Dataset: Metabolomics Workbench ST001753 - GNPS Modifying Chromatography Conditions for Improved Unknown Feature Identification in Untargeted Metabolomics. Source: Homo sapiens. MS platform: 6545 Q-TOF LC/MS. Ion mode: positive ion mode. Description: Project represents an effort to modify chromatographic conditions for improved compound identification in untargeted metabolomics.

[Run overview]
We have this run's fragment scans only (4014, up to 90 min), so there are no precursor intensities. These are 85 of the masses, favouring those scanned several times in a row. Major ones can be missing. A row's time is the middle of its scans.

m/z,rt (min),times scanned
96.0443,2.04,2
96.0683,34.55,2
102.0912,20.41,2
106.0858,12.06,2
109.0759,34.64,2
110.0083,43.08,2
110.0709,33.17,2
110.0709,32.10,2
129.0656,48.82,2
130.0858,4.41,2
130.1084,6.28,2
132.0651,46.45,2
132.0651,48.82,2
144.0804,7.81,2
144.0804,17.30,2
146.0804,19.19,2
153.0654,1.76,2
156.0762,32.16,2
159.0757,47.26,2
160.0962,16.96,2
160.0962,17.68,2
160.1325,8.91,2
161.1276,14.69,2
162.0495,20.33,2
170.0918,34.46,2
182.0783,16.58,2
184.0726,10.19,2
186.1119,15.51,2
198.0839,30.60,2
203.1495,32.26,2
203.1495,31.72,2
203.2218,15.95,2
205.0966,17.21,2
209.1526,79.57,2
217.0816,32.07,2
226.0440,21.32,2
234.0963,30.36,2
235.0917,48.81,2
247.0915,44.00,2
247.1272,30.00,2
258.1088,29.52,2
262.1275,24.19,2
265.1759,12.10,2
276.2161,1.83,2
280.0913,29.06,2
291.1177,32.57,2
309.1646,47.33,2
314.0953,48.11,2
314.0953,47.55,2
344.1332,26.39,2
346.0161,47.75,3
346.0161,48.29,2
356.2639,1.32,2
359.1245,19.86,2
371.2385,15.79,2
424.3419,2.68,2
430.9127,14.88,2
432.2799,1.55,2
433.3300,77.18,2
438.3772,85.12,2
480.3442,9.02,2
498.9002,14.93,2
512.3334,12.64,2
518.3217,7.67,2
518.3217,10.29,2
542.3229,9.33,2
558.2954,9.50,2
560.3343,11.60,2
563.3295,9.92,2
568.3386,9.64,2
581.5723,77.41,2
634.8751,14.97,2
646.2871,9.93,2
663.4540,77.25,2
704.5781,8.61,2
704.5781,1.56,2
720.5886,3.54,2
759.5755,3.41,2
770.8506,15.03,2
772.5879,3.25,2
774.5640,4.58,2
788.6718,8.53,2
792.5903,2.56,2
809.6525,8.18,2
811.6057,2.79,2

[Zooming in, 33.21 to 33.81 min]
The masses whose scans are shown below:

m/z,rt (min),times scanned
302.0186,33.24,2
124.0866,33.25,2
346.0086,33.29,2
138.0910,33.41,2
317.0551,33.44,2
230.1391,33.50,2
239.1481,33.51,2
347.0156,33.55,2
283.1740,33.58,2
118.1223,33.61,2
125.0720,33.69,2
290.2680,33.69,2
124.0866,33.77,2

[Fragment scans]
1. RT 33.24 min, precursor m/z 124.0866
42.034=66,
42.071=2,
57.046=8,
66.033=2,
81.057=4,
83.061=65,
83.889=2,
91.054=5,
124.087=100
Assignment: The ion is C6H10N3+.
Fragment ions:
- 124.087 = precursor
- 83.061 = C4H7N2+
- 42.034 = C2H4N+

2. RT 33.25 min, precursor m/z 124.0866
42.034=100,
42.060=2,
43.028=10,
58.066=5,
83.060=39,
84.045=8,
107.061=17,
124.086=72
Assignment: The ion is C6H10N3+.
Fragment ions:
- 124.086 = precursor
- 83.060 = C4H7N2+
- 42.034 = C2H4N+

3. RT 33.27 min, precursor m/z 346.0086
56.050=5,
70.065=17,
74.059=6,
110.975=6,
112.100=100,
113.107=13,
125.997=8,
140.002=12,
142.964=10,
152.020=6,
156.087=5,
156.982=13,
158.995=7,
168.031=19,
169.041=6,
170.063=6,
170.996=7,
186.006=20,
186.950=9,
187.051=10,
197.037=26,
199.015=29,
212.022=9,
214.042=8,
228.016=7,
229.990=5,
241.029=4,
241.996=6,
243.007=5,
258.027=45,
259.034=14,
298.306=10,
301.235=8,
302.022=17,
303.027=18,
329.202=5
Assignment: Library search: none. Formula: undetermined. Fragments with one fitting formula: 113.107 C6H13N2+, 70.065 C4H8N+.

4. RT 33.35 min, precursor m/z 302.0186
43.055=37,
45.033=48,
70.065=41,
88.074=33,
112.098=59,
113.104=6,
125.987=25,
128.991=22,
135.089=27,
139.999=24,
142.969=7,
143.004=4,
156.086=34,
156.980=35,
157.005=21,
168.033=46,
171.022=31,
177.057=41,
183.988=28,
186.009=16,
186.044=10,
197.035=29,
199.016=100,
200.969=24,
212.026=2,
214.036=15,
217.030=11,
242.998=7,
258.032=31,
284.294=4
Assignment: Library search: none. Formula: undetermined. Mass differences fit C6H8O6 to 125.987. Fragments with one fitting formula: 70.065 C4H8N+, 45.033 C2H5O+, 43.055 C3H7+.

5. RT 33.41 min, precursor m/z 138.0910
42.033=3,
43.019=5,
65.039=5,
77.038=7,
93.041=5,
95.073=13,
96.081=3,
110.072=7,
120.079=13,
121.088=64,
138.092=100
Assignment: Likely formula C8H11NO ([M+H]+, ion C8H12NO+).
Fragment ions:
- 138.092 = precursor
- 121.088 = C8H11N+•
- 96.081 = C6H10N+
- 77.038 = C6H5+
- 65.039 = C5H5+
- 42.033 = C2H4N+
Ranked candidates:
- 2,4,6-Trimethylpyridine 1-oxide, Cc1cc(C)[n+]([O-])c(C)c1 as [M+H]+ 25%
- 1-hydroxy-2,4,5-trimethylpyridin-1-ium, Cc1cc(C)[n+](O)cc1C as [M]+ 13%
- 1-hydroxy-2,3,6-trimethylpyridin-1-ium, Cc1ccc(C)[n+](O)c1C as [M]+ 9%
- 1-hydroxy-2,3,4-trimethylpyridin-1-ium, Cc1cc[n+](O)c(C)c1C as [M]+ 7%
- 2,3,5-trimethyl-1-oxidopyridin-1-ium, Cc1cc(C)c(C)[n+]([O-])c1 as [M+H]+ 4%
- something else 42%

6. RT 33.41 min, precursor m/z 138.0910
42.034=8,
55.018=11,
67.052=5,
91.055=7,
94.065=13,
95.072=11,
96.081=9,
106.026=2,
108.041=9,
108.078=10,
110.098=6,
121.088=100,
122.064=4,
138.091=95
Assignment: The ion is C8H12NO+. Class: Pyridines and derivatives.
Fragment ions:
- 138.091 = precursor
- 121.088 = C8H11N+•
- 96.081 = C6H10N+
- 94.065 = C6H8N+
- 55.018 = C3H3O+
- 42.034 = C2H4N+
Ranked candidates for C8H12NO [M]+:
- 1-hydroxy-2,4,6-trimethylpyridin-1-ium, Cc1cc(C)[n+](O)c(C)c1 15%
- 1-hydroxy-2,3,4-trimethylpyridin-1-ium, Cc1cc[n+](O)c(C)c1C 10%
- 1-hydroxy-2,4,5-trimethylpyridin-1-ium, Cc1cc(C)[n+](O)cc1C 10%
- 1-hydroxy-2,3,6-trimethylpyridin-1-ium, Cc1ccc(C)[n+](O)c1C 8%
- something else 57%

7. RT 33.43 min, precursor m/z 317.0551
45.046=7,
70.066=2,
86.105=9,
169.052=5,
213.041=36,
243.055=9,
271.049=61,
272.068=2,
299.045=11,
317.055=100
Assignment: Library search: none. Tentative formulas, best first: C10H13N4O6S+ 0.18. Mass differences fit H2O to 299.045, CH2O2 to 271.049, C2H2O3 to 243.055.

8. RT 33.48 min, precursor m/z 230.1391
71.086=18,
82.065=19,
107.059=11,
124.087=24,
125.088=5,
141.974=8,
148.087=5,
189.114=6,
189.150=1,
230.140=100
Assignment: The ion is C12H16N5+.
Fragment ions:
- 230.140 = precursor
- 189.114 = C10H13N4+
- 148.087 = C8H10N3+
- 124.087 = C6H10N3+
- 82.065 = C5H8N+
- 71.086 = C5H11+

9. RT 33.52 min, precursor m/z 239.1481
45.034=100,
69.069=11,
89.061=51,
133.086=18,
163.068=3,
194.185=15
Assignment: Tentatively pentaethylene glycol, OCCOCCOCCOCCOCCO (C10H22O6, [M+H]+). Class: Organooxygen compounds.
Fragment ions:
- 133.086 = C6H13O3+
- 89.061 = C4H9O2+
- 69.069 = C5H9+
- 45.034 = C2H5O+
Ranked candidates for C10H22O6 [M+H]+:
- pentaethylene glycol, OCCOCCOCCOCCOCCO 65%
- something else 35%

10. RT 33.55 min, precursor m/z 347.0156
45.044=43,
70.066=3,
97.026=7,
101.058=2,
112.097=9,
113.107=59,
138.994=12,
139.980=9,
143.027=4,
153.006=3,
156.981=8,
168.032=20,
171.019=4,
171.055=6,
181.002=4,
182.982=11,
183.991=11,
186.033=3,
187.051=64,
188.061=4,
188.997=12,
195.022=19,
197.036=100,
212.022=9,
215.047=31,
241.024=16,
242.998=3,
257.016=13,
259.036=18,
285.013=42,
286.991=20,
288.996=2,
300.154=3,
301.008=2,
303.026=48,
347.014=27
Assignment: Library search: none. Formula: undetermined. Mass differences fit CO2 to 303.026. Fragments with one fitting formula: 113.107 C6H13N2+.

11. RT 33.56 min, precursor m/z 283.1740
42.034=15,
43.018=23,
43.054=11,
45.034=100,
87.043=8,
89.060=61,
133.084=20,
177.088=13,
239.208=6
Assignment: Best structure, with high confidence: Hexaethylene glycol, OCCOCCOCCOCCOCCOCCO (C12H26O7, [M+H]+). Class: Organooxygen compounds.
Fragment ions:
- 89.060 = C4H9O2+
- 87.043 = C4H7O2+
- 45.034 = C2H5O+
- 43.054 = C3H7+
- 43.018 = C2H3O+
Ranked candidates for C12H26O7 [M+H]+:
- Hexaethylene glycol, OCCOCCOCCOCCOCCOCCO 93%
- something else 7%

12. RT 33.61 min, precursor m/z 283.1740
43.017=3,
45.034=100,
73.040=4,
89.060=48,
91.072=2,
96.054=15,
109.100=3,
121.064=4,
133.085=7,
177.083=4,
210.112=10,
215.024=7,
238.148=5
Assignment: Best structure, with high confidence: Hexaethylene glycol, OCCOCCOCCOCCOCCOCCO (C12H26O7, [M+H]+).
Fragment ions:
- 133.085 = C6H13O3+
- 89.060 = C4H9O2+
- 45.034 = C2H5O+
Ranked candidates for C12H26O7 [M+H]+:
- Hexaethylene glycol, OCCOCCOCCOCCOCCOCCO 93%
- something else 7%

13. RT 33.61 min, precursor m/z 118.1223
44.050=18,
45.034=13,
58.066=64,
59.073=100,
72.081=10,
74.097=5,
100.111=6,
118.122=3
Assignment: [M+H]+ of C6H15NO, probably N,N-Diethylethanolamine, CCN(CC)CCO.
Fragment ions:
- 118.122 = precursor
- 100.111 = C6H14N+
- 74.097 = C4H12N+
- 72.081 = C4H10N+
- 58.066 = C3H8N+
- 45.034 = C2H5O+
Ranked candidates for C6H15NO [M+H]+:
- N,N-Diethylethanolamine, CCN(CC)CCO 80%
- something else 20%

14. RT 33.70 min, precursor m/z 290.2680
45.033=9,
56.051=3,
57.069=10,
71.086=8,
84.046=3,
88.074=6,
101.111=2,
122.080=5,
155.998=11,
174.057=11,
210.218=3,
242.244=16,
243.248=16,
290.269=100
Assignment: The ion is C16H36NO3+. This scan alone may not settle the call.

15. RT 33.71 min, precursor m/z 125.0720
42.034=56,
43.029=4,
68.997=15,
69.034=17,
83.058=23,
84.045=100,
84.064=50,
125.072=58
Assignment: The ion is C6H9N2O+.
Fragment ions:
- 125.072 = precursor
- 84.045 = C4H6NO+
- 69.034 = C4H5O+
- 42.034 = C2H4N+

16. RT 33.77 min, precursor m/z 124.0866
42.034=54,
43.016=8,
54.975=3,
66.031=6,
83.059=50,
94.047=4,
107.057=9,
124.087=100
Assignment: The ion is C6H10N3+.
Fragment ions:
- 124.087 = precursor
- 83.059 = C4H7N2+
- 42.034 = C2H4N+

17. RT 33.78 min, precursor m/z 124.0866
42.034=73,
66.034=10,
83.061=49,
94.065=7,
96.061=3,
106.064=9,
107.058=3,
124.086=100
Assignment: The ion is C6H10N3+.
Fragment ions:
- 124.086 = precursor
- 83.061 = C4H7N2+
- 66.034 = C4H4N+
- 42.034 = C2H4N+

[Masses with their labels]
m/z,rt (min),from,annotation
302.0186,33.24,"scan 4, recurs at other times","unknown (perhaps background, or a peak's tail)"
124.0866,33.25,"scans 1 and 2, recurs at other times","C6H10N3+ (perhaps background, or a peak's tail)"
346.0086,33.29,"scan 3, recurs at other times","unknown (perhaps background, or a peak's tail)"
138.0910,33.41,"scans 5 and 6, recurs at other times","probably C8H11NO [M+H]+ (perhaps background, or a peak's tail)"
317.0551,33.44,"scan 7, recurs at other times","unknown (perhaps background, or a peak's tail)"
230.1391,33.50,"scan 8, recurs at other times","C12H16N5+ (perhaps background, or a peak's tail)"
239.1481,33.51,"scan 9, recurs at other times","tentatively pentaethylene glycol, C10H22O6 [M+H]+, usually a lab contaminant (perhaps background, or a peak's tail)"
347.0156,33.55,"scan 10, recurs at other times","unknown (perhaps background, or a peak's tail)"
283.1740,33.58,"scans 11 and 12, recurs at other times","Hexaethylene glycol, C12H26O7 [M+H]+, usually a lab contaminant (perhaps background, or a peak's tail)"
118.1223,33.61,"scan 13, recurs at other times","likely N,N-Diethylethanolamine, C6H15NO [M+H]+, usually a lab contaminant (perhaps background, or a peak's tail)"
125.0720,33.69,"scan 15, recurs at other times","C6H9N2O+ (perhaps background, or a peak's tail)"
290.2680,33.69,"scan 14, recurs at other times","probably C16H36NO3+ (perhaps background, or a peak's tail)"
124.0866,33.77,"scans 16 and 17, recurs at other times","C6H10N3+ (perhaps background, or a peak's tail)"